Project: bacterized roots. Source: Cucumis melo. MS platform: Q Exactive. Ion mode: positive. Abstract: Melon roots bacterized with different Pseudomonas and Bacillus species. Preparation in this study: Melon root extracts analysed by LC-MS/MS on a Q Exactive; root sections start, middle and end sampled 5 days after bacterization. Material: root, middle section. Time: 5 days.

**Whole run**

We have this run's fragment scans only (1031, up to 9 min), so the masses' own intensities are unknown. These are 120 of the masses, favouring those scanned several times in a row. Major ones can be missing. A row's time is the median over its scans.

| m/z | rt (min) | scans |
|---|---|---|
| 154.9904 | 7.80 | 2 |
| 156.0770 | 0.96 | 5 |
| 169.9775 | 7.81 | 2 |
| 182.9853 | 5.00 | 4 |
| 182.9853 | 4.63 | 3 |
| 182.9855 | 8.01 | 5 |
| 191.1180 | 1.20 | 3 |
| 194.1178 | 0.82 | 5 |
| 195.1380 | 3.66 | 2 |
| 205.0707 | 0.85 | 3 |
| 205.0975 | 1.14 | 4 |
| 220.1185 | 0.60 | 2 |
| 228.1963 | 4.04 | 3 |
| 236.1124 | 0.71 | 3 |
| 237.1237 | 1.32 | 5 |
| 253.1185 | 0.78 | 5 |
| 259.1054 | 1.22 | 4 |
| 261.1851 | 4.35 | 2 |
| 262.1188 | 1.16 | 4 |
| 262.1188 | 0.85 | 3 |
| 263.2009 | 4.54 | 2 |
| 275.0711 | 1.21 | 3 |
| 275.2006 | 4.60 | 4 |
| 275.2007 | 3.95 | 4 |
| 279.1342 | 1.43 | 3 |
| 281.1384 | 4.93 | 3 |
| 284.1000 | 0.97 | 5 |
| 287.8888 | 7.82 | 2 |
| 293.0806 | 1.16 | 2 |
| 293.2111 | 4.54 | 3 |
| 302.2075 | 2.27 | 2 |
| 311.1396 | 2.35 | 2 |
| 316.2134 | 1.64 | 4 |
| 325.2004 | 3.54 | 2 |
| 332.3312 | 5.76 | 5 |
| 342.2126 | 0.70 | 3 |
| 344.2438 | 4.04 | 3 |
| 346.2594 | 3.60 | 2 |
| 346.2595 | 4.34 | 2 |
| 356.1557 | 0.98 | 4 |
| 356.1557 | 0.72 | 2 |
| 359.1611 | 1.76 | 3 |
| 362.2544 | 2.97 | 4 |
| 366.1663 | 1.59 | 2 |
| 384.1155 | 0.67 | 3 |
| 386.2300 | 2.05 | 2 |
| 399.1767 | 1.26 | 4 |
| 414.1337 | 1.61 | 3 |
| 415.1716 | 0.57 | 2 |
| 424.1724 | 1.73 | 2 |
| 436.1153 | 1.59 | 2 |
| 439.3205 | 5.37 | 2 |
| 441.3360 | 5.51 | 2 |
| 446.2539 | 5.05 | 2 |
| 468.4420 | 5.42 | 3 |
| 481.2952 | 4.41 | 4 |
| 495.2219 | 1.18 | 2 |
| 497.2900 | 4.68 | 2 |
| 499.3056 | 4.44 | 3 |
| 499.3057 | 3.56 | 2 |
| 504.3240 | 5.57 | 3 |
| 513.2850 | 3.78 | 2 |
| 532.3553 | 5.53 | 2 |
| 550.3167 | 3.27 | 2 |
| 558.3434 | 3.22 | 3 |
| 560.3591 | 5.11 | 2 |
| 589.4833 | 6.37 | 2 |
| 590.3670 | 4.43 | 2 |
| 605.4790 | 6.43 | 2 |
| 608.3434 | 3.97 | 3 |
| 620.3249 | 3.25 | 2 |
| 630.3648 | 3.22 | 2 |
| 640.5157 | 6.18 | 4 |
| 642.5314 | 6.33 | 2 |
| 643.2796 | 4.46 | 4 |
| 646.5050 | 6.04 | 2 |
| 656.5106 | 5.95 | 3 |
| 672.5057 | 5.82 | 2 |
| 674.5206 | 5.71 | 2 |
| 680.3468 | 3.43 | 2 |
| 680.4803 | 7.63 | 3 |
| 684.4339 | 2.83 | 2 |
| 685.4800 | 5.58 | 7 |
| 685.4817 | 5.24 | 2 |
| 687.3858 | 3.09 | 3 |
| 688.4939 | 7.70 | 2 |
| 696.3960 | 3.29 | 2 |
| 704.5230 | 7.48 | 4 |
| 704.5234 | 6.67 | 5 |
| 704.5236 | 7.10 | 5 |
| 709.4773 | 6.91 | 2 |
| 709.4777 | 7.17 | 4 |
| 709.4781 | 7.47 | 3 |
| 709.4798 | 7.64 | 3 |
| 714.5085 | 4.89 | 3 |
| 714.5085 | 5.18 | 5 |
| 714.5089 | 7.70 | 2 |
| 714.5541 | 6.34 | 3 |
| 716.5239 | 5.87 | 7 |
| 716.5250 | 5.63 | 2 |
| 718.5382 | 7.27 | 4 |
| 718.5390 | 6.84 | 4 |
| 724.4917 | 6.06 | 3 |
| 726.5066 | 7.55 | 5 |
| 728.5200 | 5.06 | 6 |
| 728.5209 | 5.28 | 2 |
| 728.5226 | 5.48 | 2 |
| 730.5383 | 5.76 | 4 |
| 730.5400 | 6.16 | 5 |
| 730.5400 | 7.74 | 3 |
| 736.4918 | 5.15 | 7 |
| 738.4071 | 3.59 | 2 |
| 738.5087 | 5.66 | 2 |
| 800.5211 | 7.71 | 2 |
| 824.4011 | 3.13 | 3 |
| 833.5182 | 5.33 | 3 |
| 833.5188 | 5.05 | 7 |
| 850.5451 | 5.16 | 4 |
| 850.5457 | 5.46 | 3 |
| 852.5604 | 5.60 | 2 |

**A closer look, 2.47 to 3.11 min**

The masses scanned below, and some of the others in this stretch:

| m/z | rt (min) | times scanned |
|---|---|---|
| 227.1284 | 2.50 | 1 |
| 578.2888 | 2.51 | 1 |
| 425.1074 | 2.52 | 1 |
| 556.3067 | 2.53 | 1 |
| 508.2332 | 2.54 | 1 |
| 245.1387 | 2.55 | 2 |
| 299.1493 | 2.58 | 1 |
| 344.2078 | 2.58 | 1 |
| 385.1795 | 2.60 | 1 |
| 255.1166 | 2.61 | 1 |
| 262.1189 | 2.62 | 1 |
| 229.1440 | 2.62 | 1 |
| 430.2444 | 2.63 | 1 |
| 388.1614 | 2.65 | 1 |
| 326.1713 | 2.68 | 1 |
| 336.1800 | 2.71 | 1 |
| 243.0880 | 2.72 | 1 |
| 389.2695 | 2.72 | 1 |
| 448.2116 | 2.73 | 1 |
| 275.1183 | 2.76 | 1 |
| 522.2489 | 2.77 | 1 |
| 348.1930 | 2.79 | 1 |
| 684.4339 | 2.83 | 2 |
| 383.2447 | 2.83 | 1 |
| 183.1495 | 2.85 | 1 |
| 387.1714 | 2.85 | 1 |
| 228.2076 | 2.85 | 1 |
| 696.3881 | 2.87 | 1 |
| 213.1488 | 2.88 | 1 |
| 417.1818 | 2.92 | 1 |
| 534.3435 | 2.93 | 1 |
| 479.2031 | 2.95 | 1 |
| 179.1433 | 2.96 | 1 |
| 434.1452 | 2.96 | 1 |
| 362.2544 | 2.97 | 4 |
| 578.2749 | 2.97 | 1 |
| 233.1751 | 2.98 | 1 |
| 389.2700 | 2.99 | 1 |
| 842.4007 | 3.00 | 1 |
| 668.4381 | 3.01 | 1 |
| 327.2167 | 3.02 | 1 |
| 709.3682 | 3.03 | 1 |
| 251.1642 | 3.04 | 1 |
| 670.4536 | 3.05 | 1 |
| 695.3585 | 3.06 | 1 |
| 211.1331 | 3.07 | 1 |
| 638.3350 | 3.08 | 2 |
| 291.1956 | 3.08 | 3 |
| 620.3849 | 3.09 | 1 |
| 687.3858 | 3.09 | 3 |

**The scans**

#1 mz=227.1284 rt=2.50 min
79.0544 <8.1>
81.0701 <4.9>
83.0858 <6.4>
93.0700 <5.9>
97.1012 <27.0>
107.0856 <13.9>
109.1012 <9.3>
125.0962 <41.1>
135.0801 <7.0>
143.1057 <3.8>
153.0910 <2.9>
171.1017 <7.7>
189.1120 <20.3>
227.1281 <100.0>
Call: Composition C12H19O4+; not identified further. Estimated probability 1.00.
Annotated peaks: m/z 79.0544 C6H7+; m/z 81.0701 C6H9+; m/z 83.0858 C6H11+; m/z 93.0700 C7H9+; m/z 97.1012 C7H13+; m/z 107.0856 C8H11+; m/z 109.1012 C8H13+; m/z 125.0962 C8H13O+; m/z 135.0801 C9H11O+ (loss of C3H8O3); m/z 153.0910 C9H13O2+ (loss of C3H6O2); m/z 171.1017 C9H15O3+ (loss of C3H4O); m/z 189.1120 C9H17O4+ (loss of C3H2); m/z 227.1281 C12H19O4+ precursor

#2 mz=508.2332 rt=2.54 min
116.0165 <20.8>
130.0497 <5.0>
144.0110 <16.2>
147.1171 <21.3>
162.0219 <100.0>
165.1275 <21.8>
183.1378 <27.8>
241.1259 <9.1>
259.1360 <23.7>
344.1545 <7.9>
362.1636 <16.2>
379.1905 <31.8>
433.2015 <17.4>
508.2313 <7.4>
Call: Best ion formula, uncertain: C21H38N3O9S+. Estimated probability 0.65.
Chance of each structure for C21H37N3O9S [M+H]+: CCC(C)CCC(C(=O)O)C(SCC(NC(=O)CCC(N)C(=O)O)C(=O)NCC(=O)O)C(C)O (in silico) 0.05; CC(O)CCCCCCC(CC(=O)O)SCC(NC(=O)CCC(N)C(=O)O)C(=O)NCC(=O)O (in silico) 0.03; CCCCCCC(O)CC(CC(=O)O)SCC(NC(=O)CCC(N)C(=O)O)C(=O)NCC(=O)O (in silico) 0.03; other 0.89
Annotated peaks: m/z 116.0165 C4H6NOS+; m/z 130.0497 C5H8NO3+; m/z 144.0110 C5H6NO2S+; m/z 147.1171 C11H15+; m/z 162.0219 C5H8NO3S+; m/z 165.1275 C11H17O+; m/z 183.1378 C11H19O2+; m/z 241.1259 C13H21O2S+; m/z 259.1360 C13H23O3S+; m/z 344.1545 C16H26NO5S+; m/z 362.1636 C16H28NO6S+; m/z 379.1905 C16H31N2O6S+; m/z 433.2015 C19H33N2O7S+ (loss of C2H5NO2); m/z 508.2313 C21H38N3O9S+ precursor

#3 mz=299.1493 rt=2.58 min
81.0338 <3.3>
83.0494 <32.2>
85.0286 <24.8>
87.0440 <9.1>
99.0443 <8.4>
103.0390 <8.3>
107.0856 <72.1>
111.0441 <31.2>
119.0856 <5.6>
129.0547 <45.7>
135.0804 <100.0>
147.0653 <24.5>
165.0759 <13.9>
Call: Ion C15H23O6+, likely [M+H]+ of C15H22O6; structure open. Estimated probability 0.98.
Chance of each structure for C15H22O6 [M+H]+: Cc1ccc(C2OCC(O)C(C(O)C(O)CO)O2)cc1C 0.17; Cc1ccc(C2OC(CO)C(O)C(C(O)CO)O2)cc1C 0.08; Cc1ccc(C2OCC(O)C(C(O)C(O)CO)O2)c(C)c1 0.06; other 0.69
Annotated peaks: m/z 83.0494 C5H7O+; m/z 85.0286 C4H5O2+; m/z 87.0440 C4H7O2+; m/z 99.0443 C5H7O2+; m/z 103.0390 C4H7O3+; m/z 107.0856 C8H11+; m/z 111.0441 C6H7O2+; m/z 119.0856 C9H11+; m/z 129.0547 C6H9O3+; m/z 135.0804 C9H11O+; m/z 147.0653 C6H11O4+; m/z 165.0759 C6H13O5+

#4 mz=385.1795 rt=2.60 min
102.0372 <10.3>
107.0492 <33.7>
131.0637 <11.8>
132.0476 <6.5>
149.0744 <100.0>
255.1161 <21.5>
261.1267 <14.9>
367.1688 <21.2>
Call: Ion C18H29N2O5S+, likely [M+H]+ of C18H28N2O5S; structure open. Estimated probability 0.99.
Annotated peaks: m/z 102.0372 C4H8NS+; m/z 107.0492 C7H7O+; m/z 131.0637 C5H11N2S+; m/z 132.0476 C5H10NOS+; m/z 149.0744 C5H13N2OS+; m/z 255.1161 C12H19N2O2S+; m/z 261.1267 C11H21N2O3S+; m/z 367.1688 C18H27N2O4S+ (loss of H2O)

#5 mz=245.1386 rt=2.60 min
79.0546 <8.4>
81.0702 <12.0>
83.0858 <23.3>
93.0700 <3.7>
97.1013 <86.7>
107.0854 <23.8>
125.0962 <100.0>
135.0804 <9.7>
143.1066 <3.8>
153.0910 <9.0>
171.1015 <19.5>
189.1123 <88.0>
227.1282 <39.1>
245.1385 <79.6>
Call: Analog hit: Diethyl 2-methyl-3-oxosuccinate | CCOC(=O)C(=O)C(C)C(=O)OCC | [M+H]+ | delta +42.0470 | +C3H6. So [M+H]+ of C12H20O5. The formula is firmer than the structure.
Annotated peaks: m/z 79.0546 C6H7+; m/z 81.0702 C6H9+; m/z 83.0858 C6H11+; m/z 93.0700 C7H9+; m/z 97.1013 C7H13+; m/z 107.0854 C8H11+; m/z 125.0962 C8H13O+; m/z 135.0804 C9H11O+; m/z 153.0910 C9H13O2+ (loss of C3H8O3); m/z 171.1015 C9H15O3+ (loss of C3H6O2); m/z 189.1123 C9H17O4+ (loss of C3H4O); m/z 245.1385 C12H21O5+ precursor

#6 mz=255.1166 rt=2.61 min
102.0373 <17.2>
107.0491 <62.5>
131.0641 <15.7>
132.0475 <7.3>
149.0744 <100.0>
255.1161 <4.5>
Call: Ion C12H19N2O2S+, likely [M+H]+ of C12H18N2O2S; structure open. Estimated probability 0.94.
Annotated peaks: m/z 102.0373 C4H8NS+; m/z 107.0491 C7H7O+; m/z 131.0641 C5H11N2S+; m/z 132.0475 C5H10NOS+; m/z 149.0744 C5H13N2OS+; m/z 255.1161 C12H19N2O2S+ precursor

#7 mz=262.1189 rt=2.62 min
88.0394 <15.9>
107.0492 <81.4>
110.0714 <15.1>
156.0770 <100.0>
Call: Ion C13H16N3O3+, likely [M+H]+ of C13H15N3O3; structure open. Estimated probability 0.99. Class: Carboxylic acids and derivatives.
Annotated peaks: m/z 88.0394 C3H6NO2+; m/z 107.0492 C7H7O+; m/z 110.0714 C5H8N3+; m/z 156.0770 C6H10N3O2+

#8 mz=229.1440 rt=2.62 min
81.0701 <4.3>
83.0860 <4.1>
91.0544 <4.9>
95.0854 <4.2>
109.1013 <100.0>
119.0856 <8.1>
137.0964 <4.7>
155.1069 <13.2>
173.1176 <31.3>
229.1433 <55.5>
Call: Ion C12H21O4+, likely [M+H]+ of C12H20O4; structure open. Estimated probability 0.92.
Annotated peaks: m/z 81.0701 C6H9+; m/z 83.0860 C6H11+; m/z 91.0544 C7H7+; m/z 95.0854 C7H11+; m/z 109.1013 C8H13+; m/z 119.0856 C9H11+; m/z 137.0964 C9H13O+ (loss of C3H8O3); m/z 155.1069 C9H15O2+ (loss of C3H6O2); m/z 173.1176 C9H17O3+ (loss of C3H4O); m/z 229.1433 C12H21O4+ precursor

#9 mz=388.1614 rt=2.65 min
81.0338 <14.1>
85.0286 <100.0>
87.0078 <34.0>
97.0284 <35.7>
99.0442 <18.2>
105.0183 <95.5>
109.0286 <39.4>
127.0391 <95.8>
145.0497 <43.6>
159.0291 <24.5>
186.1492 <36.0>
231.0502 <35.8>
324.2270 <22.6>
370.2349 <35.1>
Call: Composition C17H26NO9+; not identified further. Estimated probability 1.00. Class: Organooxygen compounds.
Annotated peaks: m/z 81.0338 C5H5O+; m/z 85.0286 C4H5O2+; m/z 87.0078 C3H3O3+; m/z 97.0284 C5H5O2+; m/z 99.0442 C5H7O2+; m/z 105.0183 C3H5O4+; m/z 109.0286 C6H5O2+; m/z 127.0391 C6H7O3+; m/z 145.0497 C6H9O4+; m/z 159.0291 C6H7O5+; m/z 186.1492 C10H20NO2+; m/z 231.0502 C9H11O7+

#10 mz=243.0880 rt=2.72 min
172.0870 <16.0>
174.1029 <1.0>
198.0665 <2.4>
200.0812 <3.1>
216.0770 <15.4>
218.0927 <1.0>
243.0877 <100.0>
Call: C12H10N4O2, seen as [M+H]+; assigned to lumichrome, Cc1cc2nc3[nH]c(=O)[nH]c(=O)c3nc2cc1C. Estimated probability 0.95. Class: Pteridines and derivatives.
Chance of each structure for C12H10N4O2 [M+H]+: lumichrome, Cc1cc2nc3[nH]c(=O)[nH]c(=O)c3nc2cc1C 0.95; other 0.05
Annotated peaks: m/z 172.0870 C10H10N3+ (loss of C2HNO2); m/z 198.0665 C11H8N3O+ (loss of CH3NO); m/z 200.0812 C11H10N3O+ (loss of HNCO); m/z 216.0770 C11H10N3O2+ (loss of HCN); m/z 243.0877 C12H11N4O2+ precursor

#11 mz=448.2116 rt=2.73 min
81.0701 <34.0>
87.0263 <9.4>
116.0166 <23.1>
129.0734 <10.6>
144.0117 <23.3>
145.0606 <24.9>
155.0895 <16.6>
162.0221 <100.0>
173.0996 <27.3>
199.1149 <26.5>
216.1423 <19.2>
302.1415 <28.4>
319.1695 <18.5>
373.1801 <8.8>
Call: Ion C19H34N3O7S+, likely [M+H]+ of C19H33N3O7S; structure open. Estimated probability 0.99. Class: Carboxylic acids and derivatives.
Chance of each structure for C19H33N3O7S [M+H]+: CCCCCCC(CC=O)SCC(NC(=O)CCC(N)C(=O)O)C(=O)NCC(=O)O 0.43; other 0.57
Annotated peaks: m/z 81.0701 C6H9+; m/z 87.0263 C4H7S+; m/z 116.0166 C4H6NOS+; m/z 129.0734 C7H13S+; m/z 144.0117 C5H6NO2S+; m/z 145.0606 C5H9N2O3+; m/z 155.0895 C9H15S+; m/z 162.0221 C5H8NO3S+; m/z 173.0996 C9H17OS+; m/z 199.1149 C11H19OS+; m/z 216.1423 C11H22NOS+; m/z 302.1415 C14H24NO4S+; m/z 319.1695 C14H27N2O4S+; m/z 373.1801 C17H29N2O5S+ (loss of C2H5NO2)

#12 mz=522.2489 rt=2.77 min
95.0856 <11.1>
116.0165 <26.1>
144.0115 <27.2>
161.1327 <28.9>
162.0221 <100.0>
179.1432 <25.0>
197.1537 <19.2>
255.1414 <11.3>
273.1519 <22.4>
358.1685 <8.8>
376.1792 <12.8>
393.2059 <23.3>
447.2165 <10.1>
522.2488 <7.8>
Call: Ion C22H40N3O9S+, likely [M+H]+ of C22H39N3O9S; structure open. Estimated probability 0.99. Class: Carboxylic acids and derivatives.
Chance of each structure for C22H39N3O9S [M+H]+: NC(CCC(=O)NC(CSC(CCCCCCCCCO)CC(=O)O)C(=O)NCC(=O)O)C(=O)O (in silico) 0.17; other 0.83
Annotated peaks: m/z 95.0856 C7H11+; m/z 116.0165 C4H6NOS+; m/z 144.0115 C5H6NO2S+; m/z 161.1327 C12H17+; m/z 162.0221 C5H8NO3S+; m/z 179.1432 C12H19O+; m/z 197.1537 C12H21O2+; m/z 255.1414 C14H23O2S+; m/z 273.1519 C14H25O3S+; m/z 358.1685 C17H28NO5S+; m/z 376.1792 C17H30NO6S+; m/z 393.2059 C17H33N2O6S+; m/z 447.2165 C20H35N2O7S+ (loss of C2H5NO2); m/z 522.2488 C22H40N3O9S+ precursor

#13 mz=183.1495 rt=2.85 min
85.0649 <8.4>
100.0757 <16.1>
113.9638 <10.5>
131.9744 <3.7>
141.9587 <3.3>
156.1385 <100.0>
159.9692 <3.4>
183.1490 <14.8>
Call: Ion C10H19N2O+, likely [M+H]+ of C10H18N2O; structure open. Estimated probability 0.94.
Annotated peaks: m/z 85.0649 C5H9O+ (loss of C5H10N2); m/z 100.0757 C5H10NO+ (loss of C5H9N); m/z 156.1385 C9H18NO+ (loss of HCN); m/z 183.1490 C10H19N2O+ precursor

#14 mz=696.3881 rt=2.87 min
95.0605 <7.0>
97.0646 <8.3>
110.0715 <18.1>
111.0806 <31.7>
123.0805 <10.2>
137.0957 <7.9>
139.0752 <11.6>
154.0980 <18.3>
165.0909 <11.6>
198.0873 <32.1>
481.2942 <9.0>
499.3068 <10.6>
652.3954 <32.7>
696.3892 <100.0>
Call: Fragments with one fitting formula: 123.0805 C8H11O+, 111.0806 C7H11O+, 95.0605 C5H7N2+. Formula: undetermined. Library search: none.

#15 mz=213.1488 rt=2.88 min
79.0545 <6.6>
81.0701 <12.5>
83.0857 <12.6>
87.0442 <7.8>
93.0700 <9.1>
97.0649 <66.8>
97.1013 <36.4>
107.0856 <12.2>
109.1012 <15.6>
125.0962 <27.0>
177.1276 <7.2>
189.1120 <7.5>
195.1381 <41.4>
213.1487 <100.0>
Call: Composition C12H21O3+; not identified further. Estimated probability 1.00.
Annotated peaks: m/z 79.0545 C6H7+; m/z 81.0701 C6H9+; m/z 83.0857 C6H11+; m/z 87.0442 C4H7O2+; m/z 93.0700 C7H9+; m/z 97.0649 C6H9O+; m/z 97.1013 C7H13+; m/z 107.0856 C8H11+; m/z 109.1012 C8H13+; m/z 125.0962 C8H13O+ (loss of C4H8O2); m/z 177.1276 C12H17O+ (loss of 2 H2O); m/z 195.1381 C12H19O2+ (loss of H2O); m/z 213.1487 C12H21O3+ precursor

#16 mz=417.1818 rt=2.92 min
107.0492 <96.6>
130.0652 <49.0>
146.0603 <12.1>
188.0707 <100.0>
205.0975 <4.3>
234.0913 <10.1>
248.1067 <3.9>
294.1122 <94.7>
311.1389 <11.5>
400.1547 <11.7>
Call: Ion C25H25N2O4+, likely [M+H]+ of C25H24N2O4; structure open. Estimated probability 0.98.
Annotated peaks: m/z 107.0492 C7H7O+; m/z 130.0652 C9H8N+; m/z 146.0603 C9H8NO+; m/z 188.0707 C11H10NO2+; m/z 205.0975 C11H13N2O2+; m/z 234.0913 C16H12NO+; m/z 294.1122 C18H16NO3+; m/z 311.1389 C18H19N2O3+; m/z 400.1547 C25H22NO4+ (loss of NH3)

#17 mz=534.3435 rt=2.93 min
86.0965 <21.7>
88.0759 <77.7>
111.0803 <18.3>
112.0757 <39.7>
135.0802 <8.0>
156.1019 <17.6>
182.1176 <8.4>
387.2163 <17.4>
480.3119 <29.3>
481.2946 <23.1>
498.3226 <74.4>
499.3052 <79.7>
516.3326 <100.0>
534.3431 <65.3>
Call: Composition C30H48NO7+; not identified further. Estimated probability 1.00. Class: Steroids and steroid derivatives.
Annotated peaks: m/z 86.0965 C5H12N+; m/z 88.0759 C4H10NO+; m/z 111.0803 C7H11O+; m/z 112.0757 C6H10NO+; m/z 135.0802 C9H11O+; m/z 156.1019 C8H14NO2+; m/z 182.1176 C10H16NO2+; m/z 387.2163 C23H31O5+; m/z 480.3119 C30H42NO4+ (loss of 3 H2O); m/z 481.2946 C30H41O5+ (loss of 2 H2O + NH3); m/z 498.3226 C30H44NO5+ (loss of 2 H2O); m/z 499.3052 C30H43O6+ (loss of H2O + NH3); m/z 516.3326 C30H46NO6+ (loss of H2O); m/z 534.3431 C30H48NO7+ precursor

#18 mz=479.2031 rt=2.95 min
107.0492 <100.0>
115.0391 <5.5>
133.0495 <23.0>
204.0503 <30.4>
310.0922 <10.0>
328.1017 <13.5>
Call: Candidate ion formulas, none certain: C23H31N2O9+, score 0.51. Under C23H31N2O9+: peaks explained: 328.1017 C14H18NO8+, 310.0922 C14H16NO7+, 204.0503 C7H10NO6+, 133.0495 C5H9O4+, 115.0391 C5H7O3+, 107.0492 C7H7O+. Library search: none.

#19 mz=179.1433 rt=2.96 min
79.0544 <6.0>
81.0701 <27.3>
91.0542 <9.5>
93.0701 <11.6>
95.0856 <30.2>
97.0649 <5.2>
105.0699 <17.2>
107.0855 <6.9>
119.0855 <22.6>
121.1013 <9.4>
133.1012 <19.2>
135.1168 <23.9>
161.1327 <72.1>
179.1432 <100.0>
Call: Level 3: related to the [M+H-2H2O]+ ion of 10-Hydroxydecanoic acid, O=C(O)CCCCCCCCCO, with +C2H2 (+26.0157 Da). Ion formula C12H19O+. Suggests C2H2 more (two carbons and a double bond). The scaffold is a hypothesis.
Annotated peaks: m/z 79.0544 C6H7+; m/z 81.0701 C6H9+ (loss of C6H10O); m/z 91.0542 C7H7+ (loss of C5H12O); m/z 93.0701 C7H9+ (loss of C5H10O); m/z 95.0856 C7H11+ (loss of C5H8O); m/z 97.0649 C6H9O+ (loss of C6H10); m/z 105.0699 C8H9+ (loss of C4H10O); m/z 107.0855 C8H11+ (loss of C4H8O); m/z 119.0855 C9H11+ (loss of C3H8O); m/z 133.1012 C10H13+ (loss of C2H6O); m/z 135.1168 C10H15+ (loss of C2H4O); m/z 161.1327 C12H17+ (loss of H2O); m/z 179.1432 C12H19O+ precursor

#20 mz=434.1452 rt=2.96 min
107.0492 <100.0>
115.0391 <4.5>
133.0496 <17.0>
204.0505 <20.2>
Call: Best ion formula, uncertain: C21H24NO9+. Estimated probability 0.73.
Annotated peaks: m/z 107.0492 C7H7O+; m/z 115.0391 C5H7O3+; m/z 133.0496 C5H9O4+; m/z 204.0505 C7H10NO6+

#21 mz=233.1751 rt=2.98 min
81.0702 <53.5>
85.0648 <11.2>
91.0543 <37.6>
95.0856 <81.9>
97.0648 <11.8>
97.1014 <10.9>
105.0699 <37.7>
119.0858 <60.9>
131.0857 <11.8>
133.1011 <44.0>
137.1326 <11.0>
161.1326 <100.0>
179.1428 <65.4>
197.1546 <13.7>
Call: Ion C12H25O4+, likely [M+H]+ of C12H24O4; structure open. Estimated probability 0.97.
Chance of each structure for C12H24O4 [M+H]+: 11,12-dihydroxydodecanoic acid, O=C(O)CCCCCCCCCC(O)CO 0.04; O=C(O)CCCCC(O)CCCCCCO (in silico) 0.03; O=C(O)CCCCCC(O)CCCCCO (in silico) 0.03; other 0.90
Annotated peaks: m/z 81.0702 C6H9+; m/z 85.0648 C5H9O+; m/z 91.0543 C7H7+; m/z 95.0856 C7H11+; m/z 97.0648 C6H9O+; m/z 97.1014 C7H13+; m/z 105.0699 C8H9+; m/z 119.0858 C9H11+; m/z 131.0857 C10H11+; m/z 133.1011 C10H13+; m/z 137.1326 C10H17+; m/z 161.1326 C12H17+; m/z 179.1428 C12H19O+ (loss of 3 H2O); m/z 197.1546 C12H21O2+ (loss of 2 H2O)

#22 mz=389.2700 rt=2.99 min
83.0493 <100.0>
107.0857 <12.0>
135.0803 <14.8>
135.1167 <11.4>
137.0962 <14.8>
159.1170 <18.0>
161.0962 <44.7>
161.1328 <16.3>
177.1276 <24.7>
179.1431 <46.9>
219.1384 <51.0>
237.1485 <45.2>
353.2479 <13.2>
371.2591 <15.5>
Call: Composition C24H37O4+; not identified further. Estimated probability 0.99.
Annotated peaks: m/z 83.0493 C5H7O+; m/z 107.0857 C8H11+; m/z 135.0803 C9H11O+; m/z 135.1167 C10H15+; m/z 137.0962 C9H13O+; m/z 159.1170 C12H15+; m/z 161.0962 C11H13O+; m/z 161.1328 C12H17+; m/z 177.1276 C12H17O+; m/z 179.1431 C12H19O+; m/z 219.1384 C14H19O2+; m/z 237.1485 C14H21O3+; m/z 353.2479 C24H33O2+ (loss of 2 H2O); m/z 371.2591 C24H35O3+ (loss of H2O)

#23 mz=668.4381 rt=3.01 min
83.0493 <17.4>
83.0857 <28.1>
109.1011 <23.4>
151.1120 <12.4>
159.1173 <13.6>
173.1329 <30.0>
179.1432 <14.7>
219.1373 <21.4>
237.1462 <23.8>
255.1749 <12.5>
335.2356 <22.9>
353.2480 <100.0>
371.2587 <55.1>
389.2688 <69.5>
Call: Ion C36H62NO10+, likely [M+NH4]+ of C36H58O10; structure open. Estimated probability 0.90. Class: Steroids and steroid derivatives.
Annotated peaks: m/z 83.0493 C5H7O+; m/z 83.0857 C6H11+; m/z 109.1011 C8H13+; m/z 151.1120 C10H15O+; m/z 159.1173 C12H15+; m/z 173.1329 C13H17+; m/z 179.1432 C12H19O+; m/z 219.1373 C14H19O2+; m/z 255.1749 C18H23O+; m/z 335.2356 C24H31O+; m/z 353.2480 C24H33O2+; m/z 371.2587 C24H35O3+; m/z 389.2688 C24H37O4+

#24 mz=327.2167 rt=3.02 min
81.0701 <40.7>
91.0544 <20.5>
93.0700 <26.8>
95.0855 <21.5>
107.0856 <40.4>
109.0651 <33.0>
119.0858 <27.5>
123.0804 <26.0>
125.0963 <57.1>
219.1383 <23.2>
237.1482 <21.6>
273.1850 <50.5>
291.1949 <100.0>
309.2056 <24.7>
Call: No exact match. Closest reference: FA 18:2;O3 ([M+H-H2O]+ 311.2217), shifted by +15.9949 (+O). That gives C18H31O5+. The scaffold is a hypothesis.
Annotated peaks: m/z 81.0701 C6H9+; m/z 91.0544 C7H7+; m/z 93.0700 C7H9+; m/z 95.0855 C7H11+; m/z 107.0856 C8H11+; m/z 109.0651 C7H9O+; m/z 119.0858 C9H11+; m/z 123.0804 C8H11O+; m/z 125.0963 C8H13O+; m/z 273.1850 C18H25O2+ (loss of 3 H2O); m/z 291.1949 C18H27O3+ (loss of 2 H2O); m/z 309.2056 C18H29O4+ (loss of H2O)

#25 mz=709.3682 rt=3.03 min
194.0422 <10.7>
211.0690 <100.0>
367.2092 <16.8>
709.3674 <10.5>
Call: Best ion formula, uncertain: C37H54N2NaO10+. Another ion of the same compound would help confirm this. Estimated probability 0.72.
Annotated peaks: m/z 194.0422 C7H9NNaO4+; m/z 211.0690 C7H12N2NaO4+; m/z 709.3674 C37H54N2NaO10+ precursor

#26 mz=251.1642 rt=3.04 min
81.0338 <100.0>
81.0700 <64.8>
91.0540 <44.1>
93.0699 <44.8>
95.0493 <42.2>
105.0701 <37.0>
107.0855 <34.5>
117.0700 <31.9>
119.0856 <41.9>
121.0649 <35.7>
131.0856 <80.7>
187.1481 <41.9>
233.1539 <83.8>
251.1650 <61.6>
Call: Composition C15H23O3+; not identified further. Estimated probability 1.00.
Annotated peaks: m/z 81.0338 C5H5O+; m/z 81.0700 C6H9+; m/z 91.0540 C7H7+; m/z 93.0699 C7H9+; m/z 95.0493 C6H7O+; m/z 105.0701 C8H9+; m/z 107.0855 C8H11+; m/z 117.0700 C9H9+; m/z 119.0856 C9H11+; m/z 121.0649 C8H9O+; m/z 131.0856 C10H11+; m/z 187.1481 C14H19+ (loss of CH2O2 + H2O); m/z 233.1539 C15H21O2+ (loss of H2O); m/z 251.1650 C15H23O3+ precursor

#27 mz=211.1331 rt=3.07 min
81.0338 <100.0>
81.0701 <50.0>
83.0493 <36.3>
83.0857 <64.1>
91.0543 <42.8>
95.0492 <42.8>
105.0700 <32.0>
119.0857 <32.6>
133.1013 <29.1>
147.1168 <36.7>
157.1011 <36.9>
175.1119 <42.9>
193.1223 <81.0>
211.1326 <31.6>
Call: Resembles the [M+H-H2O]+ spectrum of Brassylic acid (O=C(O)CCCCCCCCCCCC(=O)O, m/z 227.1642); the precursor differs by -CH4. That gives C12H19O3+. Treat the relationship as a lead only.
Annotated peaks: m/z 81.0338 C5H5O+; m/z 81.0701 C6H9+; m/z 83.0493 C5H7O+; m/z 83.0857 C6H11+; m/z 91.0543 C7H7+; m/z 95.0492 C6H7O+; m/z 105.0700 C8H9+; m/z 119.0857 C9H11+ (loss of C3H8O3); m/z 133.1013 C10H13+ (loss of C2H6O3); m/z 147.1168 C11H15+ (loss of CH2O2 + H2O); m/z 157.1011 C12H13+ (loss of 3 H2O); m/z 175.1119 C12H15O+ (loss of 2 H2O); m/z 193.1223 C12H17O2+ (loss of H2O); m/z 211.1326 C12H19O3+ precursor

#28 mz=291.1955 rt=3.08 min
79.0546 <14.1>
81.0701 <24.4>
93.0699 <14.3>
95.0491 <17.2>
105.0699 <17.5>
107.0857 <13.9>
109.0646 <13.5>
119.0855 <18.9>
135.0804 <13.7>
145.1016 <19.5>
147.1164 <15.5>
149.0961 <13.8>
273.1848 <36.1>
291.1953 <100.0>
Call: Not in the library, but it fragments like 8-[3-oxo-2-[(E)-pent-2-enyl]cyclopenten-1-yl]octanoic acid (CCC=CCC1=C(CCCCCCCC(=O)O)CCC1=O) offset by -2.0157 = -H2. Formula C18H26O3, [M+H]+. Likely change: two fewer hydrogens (one more ring or double bond). The link is tentative.
Annotated peaks: m/z 79.0546 C6H7+; m/z 81.0701 C6H9+; m/z 93.0699 C7H9+; m/z 95.0491 C6H7O+; m/z 105.0699 C8H9+; m/z 107.0857 C8H11+; m/z 109.0646 C7H9O+; m/z 119.0855 C9H11+; m/z 135.0804 C9H11O+; m/z 145.1016 C11H13+; m/z 147.1164 C11H15+; m/z 149.0961 C10H13O+; m/z 273.1848 C18H25O2+ (loss of H2O); m/z 291.1953 C18H27O3+ precursor

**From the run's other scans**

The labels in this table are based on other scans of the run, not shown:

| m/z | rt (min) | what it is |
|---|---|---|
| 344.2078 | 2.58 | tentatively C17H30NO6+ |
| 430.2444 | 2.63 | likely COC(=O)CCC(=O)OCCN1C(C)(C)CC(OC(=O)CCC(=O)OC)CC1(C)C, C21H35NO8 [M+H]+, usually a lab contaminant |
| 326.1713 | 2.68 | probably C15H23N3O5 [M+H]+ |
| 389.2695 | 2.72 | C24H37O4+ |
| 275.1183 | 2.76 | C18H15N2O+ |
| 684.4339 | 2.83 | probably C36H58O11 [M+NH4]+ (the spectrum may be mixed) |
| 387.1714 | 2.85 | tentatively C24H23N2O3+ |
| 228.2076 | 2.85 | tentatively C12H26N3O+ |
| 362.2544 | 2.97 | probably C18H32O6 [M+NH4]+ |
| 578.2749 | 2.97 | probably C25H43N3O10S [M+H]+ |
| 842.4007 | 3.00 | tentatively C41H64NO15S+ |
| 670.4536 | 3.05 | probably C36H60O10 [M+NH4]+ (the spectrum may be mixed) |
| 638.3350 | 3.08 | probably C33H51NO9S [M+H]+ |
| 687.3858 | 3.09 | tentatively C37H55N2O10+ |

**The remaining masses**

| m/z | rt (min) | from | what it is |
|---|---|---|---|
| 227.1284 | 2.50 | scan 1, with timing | probably [M+H-H2O]+ of the molecule that gives 245.1387 (C12H20O5) |
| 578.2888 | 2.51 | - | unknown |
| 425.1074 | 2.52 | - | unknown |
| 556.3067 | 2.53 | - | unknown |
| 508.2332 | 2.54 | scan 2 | tentatively C21H38N3O9S+ |
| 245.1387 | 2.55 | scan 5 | probably C12H20O5 [M+H]+ |
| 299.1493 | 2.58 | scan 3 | probably C15H22O6 [M+H]+ |
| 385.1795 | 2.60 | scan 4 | probably C18H28N2O5S [M+H]+ |
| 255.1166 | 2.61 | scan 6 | probably C12H18N2O2S [M+H]+ |
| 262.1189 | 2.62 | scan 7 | probably C13H15N3O3 [M+H]+ |
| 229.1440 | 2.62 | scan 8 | probably C12H20O4 [M+H]+ |
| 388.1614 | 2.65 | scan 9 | C17H26NO9+ |
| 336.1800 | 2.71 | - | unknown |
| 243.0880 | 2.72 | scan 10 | lumichrome, C12H10N4O2 [M+H]+ |
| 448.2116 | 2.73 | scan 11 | probably C19H33N3O7S [M+H]+ |
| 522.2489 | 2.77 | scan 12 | probably C22H39N3O9S [M+H]+ |
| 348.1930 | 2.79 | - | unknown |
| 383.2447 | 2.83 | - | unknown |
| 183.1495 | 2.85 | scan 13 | probably C10H18N2O [M+H]+ |
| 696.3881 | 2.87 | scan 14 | unknown |
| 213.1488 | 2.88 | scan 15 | C12H21O3+ |
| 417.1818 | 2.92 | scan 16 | probably C25H24N2O4 [M+H]+ |
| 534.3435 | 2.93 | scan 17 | C30H48NO7+ |
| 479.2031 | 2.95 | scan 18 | unknown |
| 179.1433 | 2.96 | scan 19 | C12H19O+ |
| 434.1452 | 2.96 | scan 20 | tentatively C21H24NO9+ |
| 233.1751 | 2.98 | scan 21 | probably C12H24O4 [M+H]+ |
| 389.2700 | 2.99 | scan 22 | C24H37O4+ |
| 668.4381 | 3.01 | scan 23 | probably C36H58O10 [M+NH4]+ |
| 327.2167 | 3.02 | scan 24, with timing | probably [M+H-H2O]+ of the molecule that gives 362.2544 (C18H32O6) |
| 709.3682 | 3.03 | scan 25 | tentatively C37H54N2NaO10+ |
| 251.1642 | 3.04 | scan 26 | C15H23O3+ |
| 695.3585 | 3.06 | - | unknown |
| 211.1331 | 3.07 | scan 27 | C12H19O3+ |
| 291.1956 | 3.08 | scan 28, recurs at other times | probably C18H26O3 [M+H]+ (perhaps background, or a peak's tail) |
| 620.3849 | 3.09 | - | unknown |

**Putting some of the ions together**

- At 2.55 min, 2 masses probably come from one molecule, C12H20O5: 245.1387 [M+H]+ and 227.1284 [M+H-H2O]+.
- At 2.97 min, 2 masses probably come from one molecule, C18H32O6: 362.2544 [M+NH4]+ and 327.2167 [M+H-H2O]+.